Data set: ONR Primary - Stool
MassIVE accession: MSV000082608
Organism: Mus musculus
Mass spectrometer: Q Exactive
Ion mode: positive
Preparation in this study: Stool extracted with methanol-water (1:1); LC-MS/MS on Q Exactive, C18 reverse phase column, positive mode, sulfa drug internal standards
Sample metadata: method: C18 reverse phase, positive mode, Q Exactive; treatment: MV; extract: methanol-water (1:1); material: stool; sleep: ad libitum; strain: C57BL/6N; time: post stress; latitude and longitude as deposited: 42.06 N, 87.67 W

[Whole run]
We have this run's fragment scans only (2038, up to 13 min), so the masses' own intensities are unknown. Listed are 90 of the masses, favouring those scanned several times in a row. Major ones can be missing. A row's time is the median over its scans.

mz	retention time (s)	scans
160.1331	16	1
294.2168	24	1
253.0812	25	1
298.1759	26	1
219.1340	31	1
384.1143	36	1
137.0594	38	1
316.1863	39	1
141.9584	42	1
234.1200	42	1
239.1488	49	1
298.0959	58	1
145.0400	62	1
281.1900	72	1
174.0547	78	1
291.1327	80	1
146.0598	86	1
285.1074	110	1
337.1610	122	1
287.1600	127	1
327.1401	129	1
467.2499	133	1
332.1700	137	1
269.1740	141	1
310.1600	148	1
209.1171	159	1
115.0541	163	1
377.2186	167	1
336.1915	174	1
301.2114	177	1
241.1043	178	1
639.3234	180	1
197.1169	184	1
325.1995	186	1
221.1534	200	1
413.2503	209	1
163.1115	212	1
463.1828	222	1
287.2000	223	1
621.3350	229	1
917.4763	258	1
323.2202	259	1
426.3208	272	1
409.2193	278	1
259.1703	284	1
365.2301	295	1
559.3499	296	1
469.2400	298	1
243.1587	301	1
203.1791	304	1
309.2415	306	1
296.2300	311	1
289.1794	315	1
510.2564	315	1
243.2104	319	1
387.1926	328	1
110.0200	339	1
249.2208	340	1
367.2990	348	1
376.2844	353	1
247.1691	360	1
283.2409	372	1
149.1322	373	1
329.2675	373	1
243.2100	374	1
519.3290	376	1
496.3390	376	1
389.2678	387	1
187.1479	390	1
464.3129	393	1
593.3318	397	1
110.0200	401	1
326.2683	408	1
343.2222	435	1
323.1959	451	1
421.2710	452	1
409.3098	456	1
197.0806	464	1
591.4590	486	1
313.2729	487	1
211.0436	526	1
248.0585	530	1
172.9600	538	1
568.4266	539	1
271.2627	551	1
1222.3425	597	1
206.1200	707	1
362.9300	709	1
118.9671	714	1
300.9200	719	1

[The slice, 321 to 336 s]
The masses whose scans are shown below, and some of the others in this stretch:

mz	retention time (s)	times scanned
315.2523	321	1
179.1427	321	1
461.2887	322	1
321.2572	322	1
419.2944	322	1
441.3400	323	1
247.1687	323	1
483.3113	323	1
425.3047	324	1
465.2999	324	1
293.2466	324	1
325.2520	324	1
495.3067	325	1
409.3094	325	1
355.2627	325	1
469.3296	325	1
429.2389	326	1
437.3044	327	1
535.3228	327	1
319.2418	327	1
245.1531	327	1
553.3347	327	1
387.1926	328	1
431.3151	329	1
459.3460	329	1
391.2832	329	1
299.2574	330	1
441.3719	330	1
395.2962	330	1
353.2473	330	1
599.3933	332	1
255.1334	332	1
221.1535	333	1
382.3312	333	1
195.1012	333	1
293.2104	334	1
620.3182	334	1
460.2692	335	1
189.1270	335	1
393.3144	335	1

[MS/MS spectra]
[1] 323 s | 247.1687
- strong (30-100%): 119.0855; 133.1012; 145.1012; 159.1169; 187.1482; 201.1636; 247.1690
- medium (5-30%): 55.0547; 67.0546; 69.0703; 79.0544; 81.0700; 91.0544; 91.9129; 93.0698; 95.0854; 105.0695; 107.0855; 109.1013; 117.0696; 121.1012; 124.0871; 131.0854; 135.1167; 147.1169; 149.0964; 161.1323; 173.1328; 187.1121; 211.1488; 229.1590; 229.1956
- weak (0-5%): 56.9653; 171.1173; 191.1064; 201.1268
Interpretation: The ion is C16H23O2+. Estimated probability 1.00.
Annotated peaks: 55.0547 C4H7+ (C12H16O2 lost) | 67.0546 C5H7+ (C11H16O2 lost) | 69.0703 C5H9+ (C11H14O2 lost) | 79.0544 C6H7+ (C10H16O2 lost) | 81.0700 C6H9+ (C10H14O2 lost) | 91.0544 C7H7+ (C9H16O2 lost) | 93.0698 C7H9+ (C9H14O2 lost) | 95.0854 C7H11+ (C9H12O2 lost) | 105.0695 C8H9+ (C8H14O2 lost) | 107.0855 C8H11+ (C8H12O2 lost) | 109.1013 C8H13+ (C8H10O2 lost) | 117.0696 C9H9+ (C7H14O2 lost) | 119.0855 C9H11+ (C7H12O2 lost) | 121.1012 C9H13+ (C7H10O2 lost) | 131.0854 C10H11+ (C6H12O2 lost) | 133.1012 C10H13+ (C6H10O2 lost) | 135.1167 C10H15+ (C6H8O2 lost) | 145.1012 C11H13+ (C5H10O2 lost) | 147.1169 C11H15+ (C5H8O2 lost) | 149.0964 C10H13O+ (C6H10O lost) | 159.1169 C12H15+ (C4H8O2 lost) | 161.1323 C12H17+ (C4H6O2 lost) | 171.1173 C13H15+ (C3H8O2 lost) | 173.1328 C13H17+ (C3H6O2 lost) | 187.1121 C13H15O+ (C3H8O lost) | 187.1482 C14H19+ (C2H4O2 lost) | 191.1064 C12H15O2+ (C4H8 lost) | 201.1268 C14H17O+ (C2H6O lost) | 201.1636 C15H21+ (CH2O2 lost) | 211.1488 C16H19+ (2 H2O lost) | 229.1590 C16H21O+ (H2O lost) | 247.1690 C16H23O2+ precursor

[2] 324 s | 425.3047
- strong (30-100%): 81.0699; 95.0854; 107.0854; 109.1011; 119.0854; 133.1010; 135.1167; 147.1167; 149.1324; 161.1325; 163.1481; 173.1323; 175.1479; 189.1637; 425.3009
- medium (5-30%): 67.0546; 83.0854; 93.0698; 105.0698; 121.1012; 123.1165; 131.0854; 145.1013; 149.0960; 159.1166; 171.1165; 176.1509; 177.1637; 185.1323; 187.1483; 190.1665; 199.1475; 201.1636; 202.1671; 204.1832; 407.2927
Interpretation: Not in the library, but it fragments like 3-Hydroxy-11-ursen-28,13-olide (CC1CCC23CCC4(C)C5(C)CCC6C(C)(C)C(O)CCC6(C)C5C=CC4(OC2=O)C3C1C) offset by -30.0470 = -C2H6. So [M+H]+ of C28H40O3. Treat the relationship as a lead only.
Annotated peaks: 81.0699 C6H9+ | 83.0854 C6H11+ | 93.0698 C7H9+ | 95.0854 C7H11+ | 105.0698 C8H9+ | 107.0854 C8H11+ | 109.1011 C8H13+ | 119.0854 C9H11+ | 121.1012 C9H13+ | 123.1165 C9H15+ | 131.0854 C10H11+ | 133.1010 C10H13+ | 135.1167 C10H15+ | 145.1013 C11H13+ | 147.1167 C11H15+ | 149.1324 C11H17+ | 159.1166 C12H15+ | 161.1325 C12H17+ | 163.1481 C12H19+ | 171.1165 C13H15+ | 173.1323 C13H17+ | 175.1479 C13H19+ | 177.1637 C13H21+ | 185.1323 C14H17+ | 187.1483 C14H19+ | 189.1637 C14H21+ | 199.1475 C15H19+ | 201.1636 C15H21+ | 407.2927 C28H39O2+ (H2O lost) | 425.3009 C28H41O3+ precursor

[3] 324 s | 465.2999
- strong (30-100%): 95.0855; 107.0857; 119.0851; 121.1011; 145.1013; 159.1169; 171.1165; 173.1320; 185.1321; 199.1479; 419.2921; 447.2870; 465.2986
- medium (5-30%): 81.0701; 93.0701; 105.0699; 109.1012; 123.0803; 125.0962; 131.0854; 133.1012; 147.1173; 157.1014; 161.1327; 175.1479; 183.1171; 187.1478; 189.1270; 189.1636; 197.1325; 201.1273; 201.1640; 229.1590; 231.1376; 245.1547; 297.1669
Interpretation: The ion is C30H41O4+. Estimated probability 0.98.
Annotated peaks: 81.0701 C6H9+ | 93.0701 C7H9+ | 95.0855 C7H11+ | 105.0699 C8H9+ | 107.0857 C8H11+ | 109.1012 C8H13+ | 119.0851 C9H11+ | 121.1011 C9H13+ | 123.0803 C8H11O+ | 125.0962 C8H13O+ | 131.0854 C10H11+ | 133.1012 C10H13+ | 145.1013 C11H13+ | 147.1173 C11H15+ | 157.1014 C12H13+ | 159.1169 C12H15+ | 161.1327 C12H17+ | 171.1165 C13H15+ | 173.1320 C13H17+ | 175.1479 C13H19+ | 183.1171 C14H15+ | 185.1321 C14H17+ | 187.1478 C14H19+ | 189.1270 C13H17O+ | 189.1636 C14H21+ | 197.1325 C15H17+ | 199.1479 C15H19+ | 201.1273 C14H17O+ | 201.1640 C15H21+ | 229.1590 C16H21O+ | 231.1376 C15H19O2+ | 465.2986 C30H41O4+ precursor

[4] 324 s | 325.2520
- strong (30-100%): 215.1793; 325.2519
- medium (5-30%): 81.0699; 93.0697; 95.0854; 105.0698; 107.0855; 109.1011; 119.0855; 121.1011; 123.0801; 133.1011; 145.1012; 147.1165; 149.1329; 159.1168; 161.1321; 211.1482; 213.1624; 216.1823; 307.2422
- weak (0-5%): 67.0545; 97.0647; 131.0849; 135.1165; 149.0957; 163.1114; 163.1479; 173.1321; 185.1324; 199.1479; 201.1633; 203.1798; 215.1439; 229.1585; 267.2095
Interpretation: The ion is C23H33O+. Estimated probability 0.99.
Annotated peaks: 67.0545 C5H7+ | 81.0699 C6H9+ | 93.0697 C7H9+ | 95.0854 C7H11+ | 97.0647 C6H9O+ | 105.0698 C8H9+ | 107.0855 C8H11+ | 109.1011 C8H13+ | 119.0855 C9H11+ | 121.1011 C9H13+ | 123.0801 C8H11O+ | 131.0849 C10H11+ (C13H22O lost) | 133.1011 C10H13+ (C13H20O lost) | 135.1165 C10H15+ (C13H18O lost) | 145.1012 C11H13+ (C12H20O lost) | 147.1165 C11H15+ (C12H18O lost) | 149.0957 C10H13O+ (C13H20 lost) | 149.1329 C11H17+ (C12H16O lost) | 159.1168 C12H15+ (C11H18O lost) | 161.1321 C12H17+ (C11H16O lost) | 163.1114 C11H15O+ (C12H18 lost) | 163.1479 C12H19+ (C11H14O lost) | 173.1321 C13H17+ (C10H16O lost) | 185.1324 C14H17+ (C9H16O lost) | 199.1479 C15H19+ (C8H14O lost) | 201.1633 C15H21+ (C8H12O lost) | 203.1798 C15H23+ (C8H10O lost) | 211.1482 C16H19+ (C7H14O lost) | 215.1793 C16H23+ (C7H10O lost) | 229.1585 C16H21O+ (C7H12 lost) | 267.2095 C20H27+ (C3H6O lost) | 307.2422 C23H31+ (H2O lost) | 325.2519 C23H33O+ precursor

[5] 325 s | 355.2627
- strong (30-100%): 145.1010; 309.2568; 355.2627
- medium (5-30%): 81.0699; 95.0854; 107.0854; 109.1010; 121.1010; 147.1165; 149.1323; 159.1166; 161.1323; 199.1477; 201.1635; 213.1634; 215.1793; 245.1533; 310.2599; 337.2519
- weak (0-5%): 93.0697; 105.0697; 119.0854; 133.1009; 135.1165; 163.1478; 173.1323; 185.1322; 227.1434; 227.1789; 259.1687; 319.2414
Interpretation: The ion is C24H35O2+. Estimated probability 1.00.
Annotated peaks: 81.0699 C6H9+ | 93.0697 C7H9+ | 95.0854 C7H11+ | 107.0854 C8H11+ | 109.1010 C8H13+ | 121.1010 C9H13+ | 133.1009 C10H13+ | 135.1165 C10H15+ | 145.1010 C11H13+ | 147.1165 C11H15+ | 149.1323 C11H17+ | 159.1166 C12H15+ (C12H20O2 lost) | 161.1323 C12H17+ (C12H18O2 lost) | 163.1478 C12H19+ (C12H16O2 lost) | 199.1477 C15H19+ (C9H16O2 lost) | 201.1635 C15H21+ (C9H14O2 lost) | 213.1634 C16H21+ (C8H14O2 lost) | 215.1793 C16H23+ (C8H12O2 lost) | 227.1789 C17H23+ (C7H12O2 lost) | 245.1533 C16H21O2+ (C8H14 lost) | 259.1687 C17H23O2+ (C7H12 lost) | 309.2568 C23H33+ (CH2O2 lost) | 337.2519 C24H33O+ (H2O lost) | 355.2627 C24H35O2+ precursor

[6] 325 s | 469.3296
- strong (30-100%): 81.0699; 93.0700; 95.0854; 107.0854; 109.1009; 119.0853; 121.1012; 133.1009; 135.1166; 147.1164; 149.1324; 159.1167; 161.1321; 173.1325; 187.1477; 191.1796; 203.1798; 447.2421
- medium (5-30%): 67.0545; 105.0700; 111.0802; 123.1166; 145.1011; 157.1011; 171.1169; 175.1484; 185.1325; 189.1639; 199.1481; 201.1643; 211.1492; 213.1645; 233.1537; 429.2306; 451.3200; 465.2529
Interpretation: The ion is C30H45O4+. Estimated probability 1.00.
Annotated peaks: 67.0545 C5H7+ | 81.0699 C6H9+ | 93.0700 C7H9+ | 95.0854 C7H11+ | 105.0700 C8H9+ | 107.0854 C8H11+ | 109.1009 C8H13+ | 111.0802 C7H11O+ | 119.0853 C9H11+ | 121.1012 C9H13+ | 123.1166 C9H15+ | 133.1009 C10H13+ | 135.1166 C10H15+ | 145.1011 C11H13+ | 147.1164 C11H15+ | 149.1324 C11H17+ | 157.1011 C12H13+ | 159.1167 C12H15+ | 161.1321 C12H17+ | 171.1169 C13H15+ | 173.1325 C13H17+ | 175.1484 C13H19+ | 185.1325 C14H17+ | 187.1477 C14H19+ | 189.1639 C14H21+ | 191.1796 C14H23+ | 199.1481 C15H19+ | 201.1643 C15H21+ | 203.1798 C15H23+ | 213.1645 C16H21+ | 233.1537 C15H21O2+ | 451.3200 C30H43O3+ (H2O lost)

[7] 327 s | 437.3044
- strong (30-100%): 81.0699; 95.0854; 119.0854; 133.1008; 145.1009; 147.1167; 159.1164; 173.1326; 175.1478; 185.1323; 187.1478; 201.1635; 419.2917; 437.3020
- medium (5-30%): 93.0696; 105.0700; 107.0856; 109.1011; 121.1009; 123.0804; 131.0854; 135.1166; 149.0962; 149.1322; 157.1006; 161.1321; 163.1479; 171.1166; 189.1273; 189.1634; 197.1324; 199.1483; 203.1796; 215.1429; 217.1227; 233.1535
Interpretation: The ion is C29H41O3+. Estimated probability 1.00.
Annotated peaks: 81.0699 C6H9+ | 93.0696 C7H9+ | 95.0854 C7H11+ | 105.0700 C8H9+ | 107.0856 C8H11+ | 109.1011 C8H13+ | 119.0854 C9H11+ | 121.1009 C9H13+ | 123.0804 C8H11O+ | 131.0854 C10H11+ | 133.1008 C10H13+ | 135.1166 C10H15+ | 145.1009 C11H13+ | 147.1167 C11H15+ | 149.0962 C10H13O+ | 149.1322 C11H17+ | 157.1006 C12H13+ | 159.1164 C12H15+ | 161.1321 C12H17+ | 163.1479 C12H19+ | 171.1166 C13H15+ | 173.1326 C13H17+ | 175.1478 C13H19+ | 185.1323 C14H17+ | 187.1478 C14H19+ | 189.1273 C13H17O+ | 189.1634 C14H21+ | 197.1324 C15H17+ | 199.1483 C15H19+ | 201.1635 C15H21+ | 203.1796 C15H23+ | 215.1429 C15H19O+ | 217.1227 C14H17O2+ | 233.1535 C15H21O2+ | 437.3020 C29H41O3+ precursor

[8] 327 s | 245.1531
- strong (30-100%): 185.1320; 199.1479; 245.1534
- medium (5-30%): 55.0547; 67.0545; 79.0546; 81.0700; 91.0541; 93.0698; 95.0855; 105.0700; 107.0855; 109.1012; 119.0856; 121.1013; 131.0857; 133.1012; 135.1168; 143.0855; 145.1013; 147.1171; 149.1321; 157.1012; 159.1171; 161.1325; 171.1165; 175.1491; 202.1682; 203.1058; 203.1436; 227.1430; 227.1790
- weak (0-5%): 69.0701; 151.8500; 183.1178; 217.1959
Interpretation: The ion is C16H21O2+. Estimated probability 0.99.
Annotated peaks: 55.0547 C4H7+ (C12H14O2 lost) | 67.0545 C5H7+ (C11H14O2 lost) | 69.0701 C5H9+ (C11H12O2 lost) | 79.0546 C6H7+ (C10H14O2 lost) | 81.0700 C6H9+ (C10H12O2 lost) | 91.0541 C7H7+ (C9H14O2 lost) | 93.0698 C7H9+ (C9H12O2 lost) | 95.0855 C7H11+ (C9H10O2 lost) | 105.0700 C8H9+ (C8H12O2 lost) | 107.0855 C8H11+ (C8H10O2 lost) | 109.1012 C8H13+ (C8H8O2 lost) | 119.0856 C9H11+ (C7H10O2 lost) | 121.1013 C9H13+ (C7H8O2 lost) | 131.0857 C10H11+ (C6H10O2 lost) | 133.1012 C10H13+ (C6H8O2 lost) | 135.1168 C10H15+ (C6H6O2 lost) | 143.0855 C11H11+ (C5H10O2 lost) | 145.1013 C11H13+ (C5H8O2 lost) | 147.1171 C11H15+ (C5H6O2 lost) | 149.1321 C11H17+ (C5H4O2 lost) | 157.1012 C12H13+ (C4H8O2 lost) | 159.1171 C12H15+ (C4H6O2 lost) | 161.1325 C12H17+ (C4H4O2 lost) | 171.1165 C13H15+ (C3H6O2 lost) | 185.1320 C14H17+ (C2H4O2 lost) | 199.1479 C15H19+ (CH2O2 lost) | 203.1058 C13H15O2+ (C3H6 lost) | 203.1436 C14H19O+ (C2H2O lost) | 227.1430 C16H19O+ (H2O lost) | 245.1534 C16H21O2+ precursor

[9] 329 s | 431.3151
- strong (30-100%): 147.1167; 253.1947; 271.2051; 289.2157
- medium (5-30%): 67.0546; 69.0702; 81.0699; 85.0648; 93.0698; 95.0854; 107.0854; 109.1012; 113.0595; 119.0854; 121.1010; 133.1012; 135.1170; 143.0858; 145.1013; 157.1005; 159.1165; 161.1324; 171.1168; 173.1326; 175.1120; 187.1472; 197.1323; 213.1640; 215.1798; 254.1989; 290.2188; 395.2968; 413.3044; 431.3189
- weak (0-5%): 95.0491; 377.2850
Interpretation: The ion is C27H43O4+. Estimated probability 1.00.
Annotated peaks: 67.0546 C5H7+ | 69.0702 C5H9+ | 81.0699 C6H9+ | 85.0648 C5H9O+ | 93.0698 C7H9+ | 95.0491 C6H7O+ | 95.0854 C7H11+ | 107.0854 C8H11+ | 109.1012 C8H13+ | 113.0595 C6H9O2+ | 119.0854 C9H11+ | 121.1010 C9H13+ | 133.1012 C10H13+ | 135.1170 C10H15+ | 143.0858 C11H11+ | 145.1013 C11H13+ | 147.1167 C11H15+ | 157.1005 C12H13+ | 159.1165 C12H15+ | 161.1324 C12H17+ | 171.1168 C13H15+ | 173.1326 C13H17+ | 175.1120 C12H15O+ | 187.1472 C14H19+ | 197.1323 C15H17+ | 213.1640 C16H21+ | 215.1798 C16H23+ | 253.1947 C19H25+ (C8H18O4 lost) | 271.2051 C19H27O+ (C8H16O3 lost) | 289.2157 C19H29O2+ (C8H14O2 lost) | 413.3044 C27H41O3+ (H2O lost) | 431.3189 C27H43O4+ precursor

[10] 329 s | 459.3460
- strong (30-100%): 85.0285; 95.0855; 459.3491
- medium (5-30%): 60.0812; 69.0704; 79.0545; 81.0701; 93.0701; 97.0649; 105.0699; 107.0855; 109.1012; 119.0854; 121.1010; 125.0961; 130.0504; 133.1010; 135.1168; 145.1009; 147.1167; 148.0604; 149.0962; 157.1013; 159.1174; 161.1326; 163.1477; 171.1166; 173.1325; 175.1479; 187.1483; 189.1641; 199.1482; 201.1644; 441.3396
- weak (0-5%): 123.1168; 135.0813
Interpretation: The ion is C29H47O4+. Estimated probability 1.00.
Annotated peaks: 69.0704 C5H9+ | 79.0545 C6H7+ | 81.0701 C6H9+ | 85.0285 C4H5O2+ | 93.0701 C7H9+ | 95.0855 C7H11+ | 97.0649 C6H9O+ | 105.0699 C8H9+ | 107.0855 C8H11+ | 109.1012 C8H13+ | 119.0854 C9H11+ | 121.1010 C9H13+ | 123.1168 C9H15+ | 125.0961 C8H13O+ | 133.1010 C10H13+ | 135.1168 C10H15+ | 145.1009 C11H13+ | 147.1167 C11H15+ | 149.0962 C10H13O+ | 157.1013 C12H13+ | 159.1174 C12H15+ | 161.1326 C12H17+ | 163.1477 C12H19+ | 171.1166 C13H15+ | 173.1325 C13H17+ | 175.1479 C13H19+ | 187.1483 C14H19+ | 189.1641 C14H21+ | 199.1482 C15H19+ | 201.1644 C15H21+ | 459.3491 C29H47O4+ precursor

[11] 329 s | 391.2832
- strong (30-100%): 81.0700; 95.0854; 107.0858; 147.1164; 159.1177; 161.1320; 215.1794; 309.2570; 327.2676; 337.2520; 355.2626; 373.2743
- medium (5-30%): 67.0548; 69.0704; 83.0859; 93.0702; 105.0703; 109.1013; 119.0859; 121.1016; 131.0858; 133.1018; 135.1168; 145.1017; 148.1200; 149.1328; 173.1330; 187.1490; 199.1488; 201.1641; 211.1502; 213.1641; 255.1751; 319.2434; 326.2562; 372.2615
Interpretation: C24H39O4+; most likely C24H38O4 as [M+H]+. No structure assigned. Estimated probability 0.92.
Annotated peaks: 67.0548 C5H7+ | 69.0704 C5H9+ | 81.0700 C6H9+ | 83.0859 C6H11+ | 93.0702 C7H9+ | 95.0854 C7H11+ | 105.0703 C8H9+ | 107.0858 C8H11+ | 109.1013 C8H13+ | 119.0859 C9H11+ | 121.1016 C9H13+ | 131.0858 C10H11+ | 133.1018 C10H13+ | 135.1168 C10H15+ | 145.1017 C11H13+ | 147.1164 C11H15+ | 149.1328 C11H17+ | 161.1320 C12H17+ | 173.1330 C13H17+ | 199.1488 C15H19+ (C9H20O4 lost) | 201.1641 C15H21+ (C9H18O4 lost) | 213.1641 C16H21+ (C8H18O4 lost) | 215.1794 C16H23+ (C8H16O4 lost) | 309.2570 C23H33+ | 327.2676 C23H35O+ (CH2O2 + H2O lost) | 337.2520 C24H33O+ (3 H2O lost) | 355.2626 C24H35O2+ (2 H2O lost) | 373.2743 C24H37O3+ (H2O lost)
Chance of each structure for C24H38O4 [M+H]+: 0.20 12-Ketolithocholic acid, CC(CCC(=O)O)C1CCC2C3CCC4CC(O)CCC4(C)C3CC(=O)C12C | 0.06 3beta-Hydroxy-11-oxo-5beta-cholan-24-oic Acid, CC(CCC(=O)O)C1CCC2C3CCC4CC(O)CCC4(C)C3C(=O)CC12C | 0.06 3a,7k-chenodeoxy-cholic-acid, CC(CCC(=O)O)C1CCC2C3C(=O)CC4CC(O)CCC4(C)C3CCC12C | 0.03 7beta-Hydroxy-12-oxo-5beta-cholan-24-oic Acid, CC(CCC(=O)O)C1CCC2C3C(O)CC4CCCCC4(C)C3CC(=O)C12C | 0.65 something else

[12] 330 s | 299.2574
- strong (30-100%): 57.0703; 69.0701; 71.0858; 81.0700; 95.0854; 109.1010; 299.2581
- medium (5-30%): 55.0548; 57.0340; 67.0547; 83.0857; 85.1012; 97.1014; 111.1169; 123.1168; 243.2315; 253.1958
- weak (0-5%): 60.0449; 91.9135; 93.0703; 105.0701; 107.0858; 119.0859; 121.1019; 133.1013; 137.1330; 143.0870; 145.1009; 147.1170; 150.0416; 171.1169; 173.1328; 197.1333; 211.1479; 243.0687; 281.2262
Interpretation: The ion is C18H35O3+. Estimated probability 1.00.
Annotated peaks: 55.0548 C4H7+ | 57.0340 C3H5O+ | 57.0703 C4H9+ | 67.0547 C5H7+ | 69.0701 C5H9+ | 71.0858 C5H11+ | 81.0700 C6H9+ | 83.0857 C6H11+ | 85.1012 C6H13+ | 93.0703 C7H9+ | 95.0854 C7H11+ | 97.1014 C7H13+ | 105.0701 C8H9+ | 107.0858 C8H11+ | 109.1010 C8H13+ (C10H22O3 lost) | 111.1169 C8H15+ (C10H20O3 lost) | 119.0859 C9H11+ | 121.1019 C9H13+ | 123.1168 C9H15+ (C9H20O3 lost) | 133.1013 C10H13+ | 137.1330 C10H17+ (C8H18O3 lost) | 145.1009 C11H13+ | 147.1170 C11H15+ | 243.2315 C15H31O2+ (C3H4O lost) | 299.2581 C18H35O3+ precursor

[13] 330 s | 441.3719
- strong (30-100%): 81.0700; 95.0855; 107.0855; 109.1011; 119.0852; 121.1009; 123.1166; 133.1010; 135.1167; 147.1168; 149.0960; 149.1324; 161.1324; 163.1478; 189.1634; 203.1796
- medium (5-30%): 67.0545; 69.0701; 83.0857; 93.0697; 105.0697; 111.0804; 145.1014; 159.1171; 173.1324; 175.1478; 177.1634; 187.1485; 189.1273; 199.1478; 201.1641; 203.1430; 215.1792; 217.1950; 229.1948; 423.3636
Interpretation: The ion is C30H49O2+. Estimated probability 1.00.
Annotated peaks: 67.0545 C5H7+ | 69.0701 C5H9+ | 81.0700 C6H9+ | 83.0857 C6H11+ | 93.0697 C7H9+ | 95.0855 C7H11+ | 105.0697 C8H9+ | 107.0855 C8H11+ | 109.1011 C8H13+ | 111.0804 C7H11O+ | 119.0852 C9H11+ | 121.1009 C9H13+ | 123.1166 C9H15+ | 133.1010 C10H13+ | 135.1167 C10H15+ | 145.1014 C11H13+ | 147.1168 C11H15+ | 149.0960 C10H13O+ | 149.1324 C11H17+ | 159.1171 C12H15+ | 161.1324 C12H17+ | 163.1478 C12H19+ | 173.1324 C13H17+ | 175.1478 C13H19+ | 177.1634 C13H21+ | 187.1485 C14H19+ | 189.1273 C13H17O+ | 189.1634 C14H21+ | 199.1478 C15H19+ | 201.1641 C15H21+ | 203.1430 C14H19O+ | 203.1796 C15H23+ | 215.1792 C16H23+ | 217.1950 C16H25+ | 229.1948 C17H25+

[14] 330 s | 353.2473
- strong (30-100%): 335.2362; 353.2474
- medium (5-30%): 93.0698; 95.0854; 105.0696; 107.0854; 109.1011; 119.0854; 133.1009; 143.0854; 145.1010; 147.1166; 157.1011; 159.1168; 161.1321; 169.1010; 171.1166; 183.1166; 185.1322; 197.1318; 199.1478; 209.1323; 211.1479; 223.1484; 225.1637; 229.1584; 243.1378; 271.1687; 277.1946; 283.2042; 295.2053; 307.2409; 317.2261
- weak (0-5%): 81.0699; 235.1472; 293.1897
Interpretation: The ion is C24H33O2+. Estimated probability 1.00.
Annotated peaks: 81.0699 C6H9+ | 93.0698 C7H9+ | 95.0854 C7H11+ | 105.0696 C8H9+ | 107.0854 C8H11+ | 109.1011 C8H13+ | 119.0854 C9H11+ | 133.1009 C10H13+ | 143.0854 C11H11+ | 145.1010 C11H13+ | 147.1166 C11H15+ | 157.1011 C12H13+ (C12H20O2 lost) | 159.1168 C12H15+ (C12H18O2 lost) | 161.1321 C12H17+ (C12H16O2 lost) | 169.1010 C13H13+ (C11H20O2 lost) | 171.1166 C13H15+ (C11H18O2 lost) | 183.1166 C14H15+ (C10H18O2 lost) | 185.1322 C14H17+ (C10H16O2 lost) | 197.1318 C15H17+ (C9H16O2 lost) | 199.1478 C15H19+ (C9H14O2 lost) | 209.1323 C16H17+ (C8H16O2 lost) | 211.1479 C16H19+ (C8H14O2 lost) | 223.1484 C17H19+ (C7H14O2 lost) | 225.1637 C17H21+ (C7H12O2 lost) | 229.1584 C16H21O+ (C8H12O lost) | 235.1472 C18H19+ (C6H14O2 lost) | 243.1378 C16H19O2+ (C8H14 lost) | 271.1687 C18H23O2+ (C6H10 lost) | 277.1946 C21H25+ (C3H8O2 lost) | 293.1897 C21H25O+ (C3H8O lost) | 295.2053 C21H27O+ (C3H6O lost) | 307.2409 C23H31+ (CH2O2 lost) | 317.2261 C24H29+ (2 H2O lost) | 335.2362 C24H31O+ (H2O lost) | 353.2474 C24H33O2+ precursor

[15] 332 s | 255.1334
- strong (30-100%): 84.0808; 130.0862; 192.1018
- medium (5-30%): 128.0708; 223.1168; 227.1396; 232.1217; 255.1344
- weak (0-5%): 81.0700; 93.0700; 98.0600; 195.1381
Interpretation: The ion is C12H19N2O4+. Estimated probability 1.00.
Annotated peaks: 84.0808 C5H10N+ (C7H9NO4 lost) | 128.0708 C6H10NO2+ (C6H9NO2 lost) | 130.0862 C6H12NO2+ (C6H7NO2 lost) | 192.1018 C11H14NO2+ (CH5NO2 lost) | 227.1396 C11H19N2O3+ (CO lost) | 255.1344 C12H19N2O4+ precursor
Chance of each structure for C12H18N2O4 [M+H]+: 0.34 Furosine, NC(CCCCNCC(=O)c1ccco1)C(=O)O | 0.13 Pyridosine, Cc1cc(=O)c(O)cn1CCCCC(N)C(=O)O | 0.53 something else

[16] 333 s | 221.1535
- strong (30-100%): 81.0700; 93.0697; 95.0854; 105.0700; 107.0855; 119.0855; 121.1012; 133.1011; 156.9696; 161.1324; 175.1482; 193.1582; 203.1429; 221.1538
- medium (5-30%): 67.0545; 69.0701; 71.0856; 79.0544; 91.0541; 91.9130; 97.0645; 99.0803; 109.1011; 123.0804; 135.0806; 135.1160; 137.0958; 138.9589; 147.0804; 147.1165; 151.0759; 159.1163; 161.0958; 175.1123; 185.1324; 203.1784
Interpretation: The ion is C14H21O2+. Estimated probability 1.00.
Annotated peaks: 67.0545 C5H7+ (C9H14O2 lost) | 69.0701 C5H9+ (C9H12O2 lost) | 71.0856 C5H11+ (C9H10O2 lost) | 79.0544 C6H7+ (C8H14O2 lost) | 81.0700 C6H9+ (C8H12O2 lost) | 91.0541 C7H7+ (C7H14O2 lost) | 93.0697 C7H9+ (C7H12O2 lost) | 95.0854 C7H11+ (C7H10O2 lost) | 97.0645 C6H9O+ (C8H12O lost) | 99.0803 C6H11O+ (C8H10O lost) | 105.0700 C8H9+ (C6H12O2 lost) | 107.0855 C8H11+ (C6H10O2 lost) | 109.1011 C8H13+ (C6H8O2 lost) | 119.0855 C9H11+ (C5H10O2 lost) | 121.1012 C9H13+ (C5H8O2 lost) | 123.0804 C8H11O+ (C6H10O lost) | 133.1011 C10H13+ (C4H8O2 lost) | 135.0806 C9H11O+ (C5H10O lost) | 135.1160 C10H15+ (C4H6O2 lost) | 137.0958 C9H13O+ (C5H8O lost) | 147.0804 C10H11O+ (C4H10O lost) | 147.1165 C11H15+ (C3H6O2 lost) | 151.0759 C9H11O2+ (C5H10 lost) | 159.1163 C12H15+ (C2H6O2 lost) | 161.0958 C11H13O+ (C3H8O lost) | 161.1324 C12H17+ (C2H4O2 lost) | 175.1123 C12H15O+ (C2H6O lost) | 175.1482 C13H19+ (CH2O2 lost) | 185.1324 C14H17+ (2 H2O lost) | 193.1582 C13H21O+ (CO lost) | 203.1429 C14H19O+ (H2O lost) | 221.1538 C14H21O2+ precursor

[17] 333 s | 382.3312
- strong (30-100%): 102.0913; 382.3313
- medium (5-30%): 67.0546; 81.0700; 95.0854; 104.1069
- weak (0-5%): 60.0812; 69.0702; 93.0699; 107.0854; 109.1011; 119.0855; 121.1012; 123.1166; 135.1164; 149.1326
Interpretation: The ion is C23H44NO3+. Estimated probability 1.00.
Annotated peaks: 60.0812 C3H10N+ | 67.0546 C5H7+ | 69.0702 C5H9+ | 81.0700 C6H9+ | 93.0699 C7H9+ | 95.0854 C7H11+ | 102.0913 C5H12NO+ | 104.1069 C5H14NO+ | 107.0854 C8H11+ | 109.1011 C8H13+ | 119.0855 C9H11+ | 121.1012 C9H13+ | 135.1164 C10H15+ | 149.1326 C11H17+ | 382.3313 C23H44NO3+ precursor

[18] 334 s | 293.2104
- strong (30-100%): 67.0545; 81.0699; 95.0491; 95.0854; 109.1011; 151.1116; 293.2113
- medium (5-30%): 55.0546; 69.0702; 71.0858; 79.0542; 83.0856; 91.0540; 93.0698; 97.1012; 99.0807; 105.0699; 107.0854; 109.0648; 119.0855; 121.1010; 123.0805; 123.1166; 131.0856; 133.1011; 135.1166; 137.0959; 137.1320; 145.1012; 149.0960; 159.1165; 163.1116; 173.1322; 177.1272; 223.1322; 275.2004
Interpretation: The ion is C18H29O3+. Estimated probability 1.00. Likely class: Fatty Acyls.
Annotated peaks: 55.0546 C4H7+ | 67.0545 C5H7+ | 69.0702 C5H9+ | 71.0858 C5H11+ | 79.0542 C6H7+ | 81.0699 C6H9+ | 83.0856 C6H11+ | 91.0540 C7H7+ | 93.0698 C7H9+ | 95.0491 C6H7O+ (C12H22O2 lost) | 95.0854 C7H11+ (C11H18O3 lost) | 97.1012 C7H13+ (C11H16O3 lost) | 99.0807 C6H11O+ (C12H18O2 lost) | 105.0699 C8H9+ (C10H20O3 lost) | 107.0854 C8H11+ (C10H18O3 lost) | 109.0648 C7H9O+ (C11H20O2 lost) | 109.1011 C8H13+ (C10H16O3 lost) | 119.0855 C9H11+ (C9H18O3 lost) | 121.1010 C9H13+ (C9H16O3 lost) | 123.0805 C8H11O+ (C10H18O2 lost) | 123.1166 C9H15+ (C9H14O3 lost) | 131.0856 C10H11+ (C8H18O3 lost) | 133.1011 C10H13+ (C8H16O3 lost) | 135.1166 C10H15+ (C8H14O3 lost) | 137.0959 C9H13O+ (C9H16O2 lost) | 137.1320 C10H17+ (C8H12O3 lost) | 145.1012 C11H13+ (C7H16O3 lost) | 149.0960 C10H13O+ (C8H16O2 lost) | 151.1116 C10H15O+ (C8H14O2 lost) | 159.1165 C12H15+ (C6H14O3 lost) | 163.1116 C11H15O+ (C7H14O2 lost) | 173.1322 C13H17+ (C5H12O3 lost) | 177.1272 C12H17O+ (C6H12O2 lost) | 223.1322 C13H19O3+ (C5H10 lost) | 275.2004 C18H27O2+ (H2O lost) | 293.2113 C18H29O3+ precursor

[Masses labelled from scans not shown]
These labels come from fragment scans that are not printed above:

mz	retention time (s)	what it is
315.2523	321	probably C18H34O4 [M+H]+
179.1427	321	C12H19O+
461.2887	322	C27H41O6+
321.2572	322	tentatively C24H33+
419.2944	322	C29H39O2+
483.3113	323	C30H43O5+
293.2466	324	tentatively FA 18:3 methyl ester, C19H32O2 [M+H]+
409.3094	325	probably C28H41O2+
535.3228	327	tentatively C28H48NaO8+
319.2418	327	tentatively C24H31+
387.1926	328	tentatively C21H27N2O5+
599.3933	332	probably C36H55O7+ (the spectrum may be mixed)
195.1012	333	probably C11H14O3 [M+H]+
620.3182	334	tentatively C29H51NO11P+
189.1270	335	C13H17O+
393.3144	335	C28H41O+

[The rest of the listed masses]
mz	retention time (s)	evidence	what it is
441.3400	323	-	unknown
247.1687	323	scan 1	C16H23O2+
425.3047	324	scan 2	probably C28H40O3 [M+H]+
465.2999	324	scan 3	C30H41O4+
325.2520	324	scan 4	C23H33O+
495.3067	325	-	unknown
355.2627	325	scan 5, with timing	probably [M+H-2H2O]+ of the molecule that gives 391.2832 (C24H38O4)
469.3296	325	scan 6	C30H45O4+
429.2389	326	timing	probably [M+K]+ of the molecule that gives 391.2832 (C24H38O4)
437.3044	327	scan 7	C29H41O3+
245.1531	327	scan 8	C16H21O2+
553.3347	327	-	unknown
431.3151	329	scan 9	C27H43O4+
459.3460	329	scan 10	C29H47O4+
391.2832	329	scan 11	probably C24H38O4 [M+H]+
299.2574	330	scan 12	C18H35O3+
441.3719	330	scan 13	C30H49O2+
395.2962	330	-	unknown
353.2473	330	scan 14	C24H33O2+
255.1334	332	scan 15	C12H19N2O4+
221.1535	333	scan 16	C14H21O2+
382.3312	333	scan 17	C23H44NO3+
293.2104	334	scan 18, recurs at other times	C18H29O3+ (perhaps background, or a peak's tail)
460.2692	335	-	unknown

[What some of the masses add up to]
- At 329 s, 3 masses probably come from one molecule, C24H38O4: 391.2832 [M+H]+, 429.2389 [M+K]+ and 355.2627 [M+H-2H2O]+.